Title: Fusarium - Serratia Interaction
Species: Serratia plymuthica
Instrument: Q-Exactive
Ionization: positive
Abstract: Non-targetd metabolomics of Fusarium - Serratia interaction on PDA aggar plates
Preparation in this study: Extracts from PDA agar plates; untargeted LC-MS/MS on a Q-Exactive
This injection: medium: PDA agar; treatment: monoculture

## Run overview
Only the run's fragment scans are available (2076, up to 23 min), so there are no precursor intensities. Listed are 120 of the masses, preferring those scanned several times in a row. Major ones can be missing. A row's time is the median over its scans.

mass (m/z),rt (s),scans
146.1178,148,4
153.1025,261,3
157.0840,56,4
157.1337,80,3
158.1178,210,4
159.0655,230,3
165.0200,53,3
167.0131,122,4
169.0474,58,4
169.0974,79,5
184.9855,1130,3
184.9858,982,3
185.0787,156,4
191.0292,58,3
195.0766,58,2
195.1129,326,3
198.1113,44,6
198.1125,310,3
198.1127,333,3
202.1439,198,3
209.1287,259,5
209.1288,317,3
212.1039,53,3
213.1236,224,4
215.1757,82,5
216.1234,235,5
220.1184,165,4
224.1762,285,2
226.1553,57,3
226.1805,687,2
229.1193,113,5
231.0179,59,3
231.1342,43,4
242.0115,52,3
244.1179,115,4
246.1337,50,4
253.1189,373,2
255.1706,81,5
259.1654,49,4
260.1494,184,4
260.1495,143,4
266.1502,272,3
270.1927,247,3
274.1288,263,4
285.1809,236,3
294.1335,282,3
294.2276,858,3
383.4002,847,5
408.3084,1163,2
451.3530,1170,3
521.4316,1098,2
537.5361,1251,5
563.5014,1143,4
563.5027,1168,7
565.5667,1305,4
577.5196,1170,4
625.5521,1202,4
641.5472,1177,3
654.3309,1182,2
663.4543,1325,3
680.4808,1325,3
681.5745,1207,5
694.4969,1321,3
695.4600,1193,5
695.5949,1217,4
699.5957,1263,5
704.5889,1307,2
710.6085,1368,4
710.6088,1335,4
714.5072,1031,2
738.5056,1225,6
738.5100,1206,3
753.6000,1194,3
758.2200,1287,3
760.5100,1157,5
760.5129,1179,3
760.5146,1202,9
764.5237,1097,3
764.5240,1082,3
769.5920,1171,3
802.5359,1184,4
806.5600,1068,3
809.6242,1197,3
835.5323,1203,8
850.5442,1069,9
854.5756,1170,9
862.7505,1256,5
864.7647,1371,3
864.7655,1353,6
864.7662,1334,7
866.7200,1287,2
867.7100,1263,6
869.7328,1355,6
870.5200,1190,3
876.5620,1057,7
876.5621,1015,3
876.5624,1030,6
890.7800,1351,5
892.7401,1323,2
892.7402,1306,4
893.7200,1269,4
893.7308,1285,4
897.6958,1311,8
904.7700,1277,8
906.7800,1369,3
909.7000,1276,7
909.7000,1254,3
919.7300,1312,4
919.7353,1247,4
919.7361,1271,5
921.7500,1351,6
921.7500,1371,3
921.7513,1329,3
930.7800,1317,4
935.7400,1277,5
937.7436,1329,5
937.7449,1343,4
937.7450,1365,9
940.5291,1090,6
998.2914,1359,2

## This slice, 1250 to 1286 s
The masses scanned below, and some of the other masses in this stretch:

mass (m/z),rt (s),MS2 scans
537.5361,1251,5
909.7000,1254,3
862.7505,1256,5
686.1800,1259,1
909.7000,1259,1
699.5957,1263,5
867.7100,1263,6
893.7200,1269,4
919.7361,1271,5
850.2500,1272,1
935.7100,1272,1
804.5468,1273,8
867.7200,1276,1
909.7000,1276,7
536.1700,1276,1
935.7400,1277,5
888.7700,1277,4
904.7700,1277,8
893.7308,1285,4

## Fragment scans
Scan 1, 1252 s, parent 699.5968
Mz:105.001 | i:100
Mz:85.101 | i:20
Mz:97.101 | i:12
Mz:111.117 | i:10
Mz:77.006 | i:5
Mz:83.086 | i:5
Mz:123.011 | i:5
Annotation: Ion formula probably C42H83O5S+.
Assigned peaks:
77.006 C2H5OS+
83.086 C6H11+
85.101 C6H13+
97.101 C7H13+
105.001 C3H5O2S+
111.117 C8H15+
123.011 C3H7O3S+
Structure candidates for C42H82O5S [M+H]+, most likely first:
octadecyl 3-(3-octadecoxy-3-oxopropyl)sulfinylpropanoate, CCCCCCCCCCCCCCCCCCOC(=O)CCS(=O)CCC(=O)OCCCCCCCCCCCCCCCCCC 0.23
CC(C)CCCCCCCCCCCCCCCOC(=O)CC[S+]([O-])CCC(=O)OCCCCCCCCCCCCCCCC(C)C (in silico) 0.03
not listed 0.74

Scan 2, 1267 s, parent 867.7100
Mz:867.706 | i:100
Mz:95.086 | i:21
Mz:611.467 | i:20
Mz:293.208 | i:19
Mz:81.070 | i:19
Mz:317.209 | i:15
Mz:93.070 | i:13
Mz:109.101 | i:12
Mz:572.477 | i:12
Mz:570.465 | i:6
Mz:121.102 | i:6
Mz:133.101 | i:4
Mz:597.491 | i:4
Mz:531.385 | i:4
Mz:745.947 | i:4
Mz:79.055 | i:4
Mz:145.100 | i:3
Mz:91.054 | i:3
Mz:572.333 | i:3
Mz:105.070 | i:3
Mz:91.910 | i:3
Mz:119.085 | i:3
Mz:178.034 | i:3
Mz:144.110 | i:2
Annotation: Ion formula probably C53H96NaO7+.
Assigned peaks:
79.055 C6H7+
81.070 C6H9+
91.054 C7H7+
93.070 C7H9+
95.086 C7H11+
105.070 C8H9+
109.101 C8H13+
119.085 C9H11+
121.102 C9H13+
133.101 C10H13+
145.100 C11H13+
293.208 C16H30NaO3+
317.209 C18H30NaO3+
597.491 C39H65O4+
611.467 C37H64NaO5+
867.706 C53H96NaO7+ (precursor)

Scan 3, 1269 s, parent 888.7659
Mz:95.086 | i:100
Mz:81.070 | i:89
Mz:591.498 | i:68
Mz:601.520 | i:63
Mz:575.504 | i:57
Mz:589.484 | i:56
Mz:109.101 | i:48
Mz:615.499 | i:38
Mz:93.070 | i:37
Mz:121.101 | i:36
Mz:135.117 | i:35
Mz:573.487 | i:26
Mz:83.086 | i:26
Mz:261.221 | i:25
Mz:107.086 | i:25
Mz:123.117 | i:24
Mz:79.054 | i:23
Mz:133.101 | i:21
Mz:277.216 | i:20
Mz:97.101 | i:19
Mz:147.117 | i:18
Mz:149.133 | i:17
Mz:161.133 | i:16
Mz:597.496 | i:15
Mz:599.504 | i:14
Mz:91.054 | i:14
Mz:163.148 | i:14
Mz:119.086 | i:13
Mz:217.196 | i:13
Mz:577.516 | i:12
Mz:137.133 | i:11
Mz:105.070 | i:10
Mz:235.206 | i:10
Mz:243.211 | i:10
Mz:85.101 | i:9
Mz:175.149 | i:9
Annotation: Ion formula probably C55H102NO7+.
Assigned peaks:
79.054 C6H7+
81.070 C6H9+
83.086 C6H11+
85.101 C6H13+
91.054 C7H7+
93.070 C7H9+
95.086 C7H11+
97.101 C7H13+
105.070 C8H9+
107.086 C8H11+
109.101 C8H13+
119.086 C9H11+
121.101 C9H13+
123.117 C9H15+
133.101 C10H13+
135.117 C10H15+
137.133 C10H17+
147.117 C11H15+
149.133 C11H17+
161.133 C12H17+
163.148 C12H19+
175.149 C13H19+
217.196 C16H25+
235.206 C16H27O+
243.211 C18H27+
261.221 C18H29O+
277.216 C18H29O2+
573.487 C37H65O4+
575.504 C37H67O4+
589.484 C37H65O5+
591.498 C37H67O5+
599.504 C39H67O4+
601.520 C39H69O4+
615.499 C39H67O5+

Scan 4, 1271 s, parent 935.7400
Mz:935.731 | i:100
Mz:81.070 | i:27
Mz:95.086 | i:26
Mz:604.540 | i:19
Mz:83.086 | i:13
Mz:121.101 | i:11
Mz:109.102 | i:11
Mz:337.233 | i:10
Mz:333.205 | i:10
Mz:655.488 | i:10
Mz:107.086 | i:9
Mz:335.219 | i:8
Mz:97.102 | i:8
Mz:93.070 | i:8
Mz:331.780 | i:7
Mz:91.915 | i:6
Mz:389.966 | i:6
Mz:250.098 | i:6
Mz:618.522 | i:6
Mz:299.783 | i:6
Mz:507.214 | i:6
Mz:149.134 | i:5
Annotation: Small ions: 121.101 C9H13+, 109.102 C8H13+, 107.086 C8H11+, 97.102 C7H13+, 95.086 C7H11+, 93.070 C7H9+, 83.086 C6H11+, 81.070 C6H9+.

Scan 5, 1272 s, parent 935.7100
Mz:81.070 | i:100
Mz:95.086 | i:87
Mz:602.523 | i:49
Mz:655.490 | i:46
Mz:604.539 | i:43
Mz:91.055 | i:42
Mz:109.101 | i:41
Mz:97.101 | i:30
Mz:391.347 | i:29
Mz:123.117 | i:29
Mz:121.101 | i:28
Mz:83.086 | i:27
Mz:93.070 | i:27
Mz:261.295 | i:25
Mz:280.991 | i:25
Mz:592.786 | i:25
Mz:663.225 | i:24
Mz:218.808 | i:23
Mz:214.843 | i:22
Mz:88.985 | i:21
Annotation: Ion formula probably C57H100KO7+.
Assigned peaks:
81.070 C6H9+
83.086 C6H11+
91.055 C7H7+
93.070 C7H9+
95.086 C7H11+
97.101 C7H13+
109.101 C8H13+
121.101 C9H13+
123.117 C9H15+
655.490 C36H72KO7+

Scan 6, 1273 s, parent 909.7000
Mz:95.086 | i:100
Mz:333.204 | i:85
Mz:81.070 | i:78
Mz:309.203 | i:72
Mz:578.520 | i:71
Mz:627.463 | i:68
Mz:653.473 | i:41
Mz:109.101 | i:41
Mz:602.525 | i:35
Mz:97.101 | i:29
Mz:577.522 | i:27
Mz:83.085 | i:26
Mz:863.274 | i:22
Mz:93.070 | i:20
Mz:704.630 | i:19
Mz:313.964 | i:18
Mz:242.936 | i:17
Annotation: Ion formula probably C55H98KO7+.
Assigned peaks:
81.070 C6H9+
83.085 C6H11+
93.070 C7H9+
95.086 C7H11+
97.101 C7H13+
109.101 C8H13+
577.522 C37H69O4+
578.520 C39H71K+•
602.525 C39H70O4+•
653.473 C36H70KO7+
704.630 C45H84O5+•

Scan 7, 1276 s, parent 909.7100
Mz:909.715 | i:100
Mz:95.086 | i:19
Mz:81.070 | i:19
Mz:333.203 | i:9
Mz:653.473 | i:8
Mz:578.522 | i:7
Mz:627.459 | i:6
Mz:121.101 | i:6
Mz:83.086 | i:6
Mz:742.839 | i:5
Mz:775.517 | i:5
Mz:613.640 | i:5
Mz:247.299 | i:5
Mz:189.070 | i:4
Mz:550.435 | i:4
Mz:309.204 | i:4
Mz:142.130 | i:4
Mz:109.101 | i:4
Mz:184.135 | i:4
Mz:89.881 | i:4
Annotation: Small ions: 121.101 C9H13+, 109.101 C8H13+, 95.086 C7H11+, 83.086 C6H11+, 81.070 C6H9+.

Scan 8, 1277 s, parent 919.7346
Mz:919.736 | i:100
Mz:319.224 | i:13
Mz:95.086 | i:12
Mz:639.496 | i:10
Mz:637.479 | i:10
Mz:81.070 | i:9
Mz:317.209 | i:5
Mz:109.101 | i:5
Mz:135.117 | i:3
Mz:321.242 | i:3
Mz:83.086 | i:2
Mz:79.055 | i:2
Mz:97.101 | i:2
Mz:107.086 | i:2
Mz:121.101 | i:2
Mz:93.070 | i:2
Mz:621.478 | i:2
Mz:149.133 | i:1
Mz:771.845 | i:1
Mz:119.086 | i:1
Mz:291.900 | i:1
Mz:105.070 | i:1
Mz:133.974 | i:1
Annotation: Ion formula probably C57H100NaO7+.
Assigned peaks:
79.055 C6H7+
81.070 C6H9+
83.086 C6H11+
93.070 C7H9+
95.086 C7H11+
97.101 C7H13+
105.070 C8H9+
107.086 C8H11+
109.101 C8H13+
119.086 C9H11+
121.101 C9H13+
135.117 C10H15+
149.133 C11H17+
317.209 C18H30NaO3+
319.224 C18H32NaO3+
321.242 C20H33O3+
637.479 C39H66NaO5+
919.736 C57H100NaO7+ (precursor)

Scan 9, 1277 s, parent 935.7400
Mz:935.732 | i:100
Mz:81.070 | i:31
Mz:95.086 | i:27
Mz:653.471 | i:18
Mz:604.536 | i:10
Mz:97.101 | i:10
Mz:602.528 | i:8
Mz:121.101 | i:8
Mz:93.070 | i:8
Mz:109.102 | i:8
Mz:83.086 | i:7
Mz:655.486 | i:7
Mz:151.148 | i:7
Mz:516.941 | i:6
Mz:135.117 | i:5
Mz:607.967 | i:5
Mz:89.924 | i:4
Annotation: Small ions: 151.148 C11H19+, 135.117 C10H15+, 121.101 C9H13+, 109.102 C8H13+, 97.101 C7H13+, 95.086 C7H11+, 93.070 C7H9+, 83.086 C6H11+, 81.070 C6H9+.

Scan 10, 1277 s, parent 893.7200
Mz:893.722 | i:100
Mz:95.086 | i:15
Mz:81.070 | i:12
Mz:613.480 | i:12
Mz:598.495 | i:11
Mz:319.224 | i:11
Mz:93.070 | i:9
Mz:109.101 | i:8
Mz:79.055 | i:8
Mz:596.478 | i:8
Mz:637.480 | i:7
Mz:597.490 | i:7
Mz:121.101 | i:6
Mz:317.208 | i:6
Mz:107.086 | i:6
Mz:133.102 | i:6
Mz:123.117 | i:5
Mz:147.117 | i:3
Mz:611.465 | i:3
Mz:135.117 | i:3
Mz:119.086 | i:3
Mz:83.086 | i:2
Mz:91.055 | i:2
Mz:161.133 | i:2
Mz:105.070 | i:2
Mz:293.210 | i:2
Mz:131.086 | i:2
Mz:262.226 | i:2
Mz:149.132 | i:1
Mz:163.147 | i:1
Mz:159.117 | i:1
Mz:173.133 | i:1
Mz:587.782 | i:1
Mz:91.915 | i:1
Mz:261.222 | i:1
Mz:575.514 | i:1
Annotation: Ion formula probably C55H98NaO7+.
Assigned peaks:
79.055 C6H7+
81.070 C6H9+
83.086 C6H11+
91.055 C7H7+
93.070 C7H9+
95.086 C7H11+
105.070 C8H9+
107.086 C8H11+
109.101 C8H13+
119.086 C9H11+
121.101 C9H13+
123.117 C9H15+
131.086 C10H11+
133.102 C10H13+
135.117 C10H15+
147.117 C11H15+
149.132 C11H17+
159.117 C12H15+
161.133 C12H17+
173.133 C13H17+
261.222 C18H29O+
293.210 C16H30NaO3+
317.208 C18H30NaO3+
319.224 C18H32NaO3+
597.490 C39H65O4+
637.480 C39H66NaO5+
893.722 C55H98NaO7+ (precursor)

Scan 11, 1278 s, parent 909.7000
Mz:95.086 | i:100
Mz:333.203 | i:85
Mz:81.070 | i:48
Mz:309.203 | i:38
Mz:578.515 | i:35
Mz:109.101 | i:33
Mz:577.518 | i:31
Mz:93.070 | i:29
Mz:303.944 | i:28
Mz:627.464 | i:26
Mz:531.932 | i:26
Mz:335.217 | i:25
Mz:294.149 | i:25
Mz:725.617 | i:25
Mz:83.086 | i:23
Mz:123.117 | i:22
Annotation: Ion formula probably C55H98KO7+. Another ion of the same compound would help confirm this.
Assigned peaks:
81.070 C6H9+
83.086 C6H11+
93.070 C7H9+
95.086 C7H11+
109.101 C8H13+
123.117 C9H15+
577.518 C37H69O4+
627.464 C39H63O6+

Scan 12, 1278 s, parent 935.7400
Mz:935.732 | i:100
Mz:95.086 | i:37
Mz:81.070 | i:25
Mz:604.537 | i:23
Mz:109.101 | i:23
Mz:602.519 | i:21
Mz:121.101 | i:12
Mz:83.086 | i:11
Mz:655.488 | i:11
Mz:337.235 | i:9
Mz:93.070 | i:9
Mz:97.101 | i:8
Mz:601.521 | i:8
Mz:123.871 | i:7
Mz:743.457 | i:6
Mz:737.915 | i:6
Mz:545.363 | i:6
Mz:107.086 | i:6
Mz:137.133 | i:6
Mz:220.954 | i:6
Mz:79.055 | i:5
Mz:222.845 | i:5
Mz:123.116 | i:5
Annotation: Small ions: 137.133 C10H17+, 123.116 C9H15+, 121.101 C9H13+, 109.101 C8H13+, 107.086 C8H11+, 97.101 C7H13+, 95.086 C7H11+, 93.070 C7H9+, 83.086 C6H11+, 81.070 C6H9+, 79.055 C6H7+.

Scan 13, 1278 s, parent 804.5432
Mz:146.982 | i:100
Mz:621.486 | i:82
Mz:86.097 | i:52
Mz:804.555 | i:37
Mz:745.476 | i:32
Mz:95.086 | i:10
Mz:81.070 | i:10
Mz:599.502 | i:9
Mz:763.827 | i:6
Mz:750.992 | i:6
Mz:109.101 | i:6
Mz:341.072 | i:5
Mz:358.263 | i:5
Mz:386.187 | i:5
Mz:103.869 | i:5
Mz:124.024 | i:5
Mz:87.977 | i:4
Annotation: Small ions: 109.101 C8H13+, 95.086 C7H11+, 86.097 C5H12N+, 81.070 C6H9+. Often a marker: 86.097 (leucine or isoleucine immonium); isomers are possible.

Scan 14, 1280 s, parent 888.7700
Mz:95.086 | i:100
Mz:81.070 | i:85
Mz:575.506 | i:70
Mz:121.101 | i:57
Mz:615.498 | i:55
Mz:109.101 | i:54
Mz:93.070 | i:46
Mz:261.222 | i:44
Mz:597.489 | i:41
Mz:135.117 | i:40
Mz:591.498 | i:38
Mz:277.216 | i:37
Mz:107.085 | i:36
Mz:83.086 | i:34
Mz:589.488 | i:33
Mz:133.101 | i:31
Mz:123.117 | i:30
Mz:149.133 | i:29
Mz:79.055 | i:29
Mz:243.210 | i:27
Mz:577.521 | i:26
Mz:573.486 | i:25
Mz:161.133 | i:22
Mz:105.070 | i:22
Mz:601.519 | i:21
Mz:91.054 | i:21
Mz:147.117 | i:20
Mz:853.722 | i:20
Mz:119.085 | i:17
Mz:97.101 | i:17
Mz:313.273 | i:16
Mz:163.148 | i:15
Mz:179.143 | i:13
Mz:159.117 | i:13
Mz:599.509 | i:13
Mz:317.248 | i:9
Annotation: Ion formula probably C55H102NO7+.
Assigned peaks:
79.055 C6H7+
81.070 C6H9+
83.086 C6H11+
91.054 C7H7+
93.070 C7H9+
95.086 C7H11+
97.101 C7H13+
105.070 C8H9+
107.085 C8H11+
109.101 C8H13+
119.085 C9H11+
121.101 C9H13+
123.117 C9H15+
133.101 C10H13+
135.117 C10H15+
147.117 C11H15+
149.133 C11H17+
159.117 C12H15+
161.133 C12H17+
163.148 C12H19+
179.143 C12H19O+
243.210 C18H27+
261.222 C18H29O+
277.216 C18H29O2+
313.273 C19H37O3+
317.248 C21H33O2+
573.486 C37H65O4+
575.506 C37H67O4+
577.521 C37H69O4+
591.498 C37H67O5+
601.519 C39H69O4+
615.498 C39H67O5+

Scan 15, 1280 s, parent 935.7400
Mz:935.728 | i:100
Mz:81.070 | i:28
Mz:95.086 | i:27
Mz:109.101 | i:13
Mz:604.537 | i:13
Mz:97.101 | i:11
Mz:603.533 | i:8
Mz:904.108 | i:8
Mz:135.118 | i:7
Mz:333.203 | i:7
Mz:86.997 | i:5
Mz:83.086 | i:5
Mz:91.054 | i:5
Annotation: Small ions: 135.118 C10H15+, 109.101 C8H13+, 97.101 C7H13+, 95.086 C7H11+, 91.054 C7H7+, 83.086 C6H11+, 81.070 C6H9+. Often a marker: 91.054 (benzyl or tropylium); isomers are possible.

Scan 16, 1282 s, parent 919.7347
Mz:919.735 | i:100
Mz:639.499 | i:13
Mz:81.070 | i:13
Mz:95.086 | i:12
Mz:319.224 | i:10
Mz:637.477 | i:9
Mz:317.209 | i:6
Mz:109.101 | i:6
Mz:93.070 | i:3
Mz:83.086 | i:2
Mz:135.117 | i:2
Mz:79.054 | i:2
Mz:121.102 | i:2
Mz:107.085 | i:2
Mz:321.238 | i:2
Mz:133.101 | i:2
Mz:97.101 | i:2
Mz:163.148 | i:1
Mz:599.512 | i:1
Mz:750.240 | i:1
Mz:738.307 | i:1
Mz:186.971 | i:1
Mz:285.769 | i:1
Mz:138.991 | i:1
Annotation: Ion formula probably C57H100NaO7+.
Assigned peaks:
79.054 C6H7+
81.070 C6H9+
83.086 C6H11+
93.070 C7H9+
95.086 C7H11+
97.101 C7H13+
107.085 C8H11+
109.101 C8H13+
121.102 C9H13+
133.101 C10H13+
135.117 C10H15+
163.148 C12H19+
317.209 C18H30NaO3+
319.224 C18H32NaO3+
919.735 C57H100NaO7+ (precursor)

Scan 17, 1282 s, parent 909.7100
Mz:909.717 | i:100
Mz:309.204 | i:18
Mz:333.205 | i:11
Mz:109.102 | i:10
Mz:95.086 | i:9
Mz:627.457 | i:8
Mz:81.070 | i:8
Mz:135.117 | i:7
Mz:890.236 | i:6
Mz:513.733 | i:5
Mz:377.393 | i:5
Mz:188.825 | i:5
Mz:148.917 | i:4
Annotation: Small ions: 135.117 C10H15+, 109.102 C8H13+, 95.086 C7H11+, 81.070 C6H9+.

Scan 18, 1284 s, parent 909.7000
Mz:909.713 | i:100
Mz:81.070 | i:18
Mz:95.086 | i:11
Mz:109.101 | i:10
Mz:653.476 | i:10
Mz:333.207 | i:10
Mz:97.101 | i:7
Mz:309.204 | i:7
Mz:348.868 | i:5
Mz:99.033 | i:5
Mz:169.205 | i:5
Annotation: Ion formula probably C55H98KO7+.
Assigned peaks:
81.070 C6H9+
95.086 C7H11+
97.101 C7H13+
109.101 C8H13+
333.207 C20H29O4+
653.476 C36H70KO7+

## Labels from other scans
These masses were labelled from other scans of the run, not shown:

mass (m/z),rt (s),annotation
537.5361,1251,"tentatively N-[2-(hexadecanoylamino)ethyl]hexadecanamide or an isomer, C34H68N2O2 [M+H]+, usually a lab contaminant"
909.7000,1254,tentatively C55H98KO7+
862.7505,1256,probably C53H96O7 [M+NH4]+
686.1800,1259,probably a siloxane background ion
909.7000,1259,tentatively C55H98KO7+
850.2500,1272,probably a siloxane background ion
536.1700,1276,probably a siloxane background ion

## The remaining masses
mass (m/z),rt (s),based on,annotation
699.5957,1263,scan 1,tentatively C42H83O5S+
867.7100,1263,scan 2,tentatively C53H96NaO7+
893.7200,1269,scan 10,tentatively C55H98NaO7+
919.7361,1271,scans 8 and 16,tentatively C57H100NaO7+
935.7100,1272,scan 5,tentatively C57H100KO7+
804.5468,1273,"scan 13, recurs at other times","not assigned (perhaps background, or a peak's tail)"
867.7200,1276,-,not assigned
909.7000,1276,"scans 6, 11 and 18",tentatively C55H98KO7+
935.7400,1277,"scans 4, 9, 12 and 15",not assigned
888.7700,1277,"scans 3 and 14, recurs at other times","tentatively C55H102NO7+ (perhaps background, or a peak's tail)"
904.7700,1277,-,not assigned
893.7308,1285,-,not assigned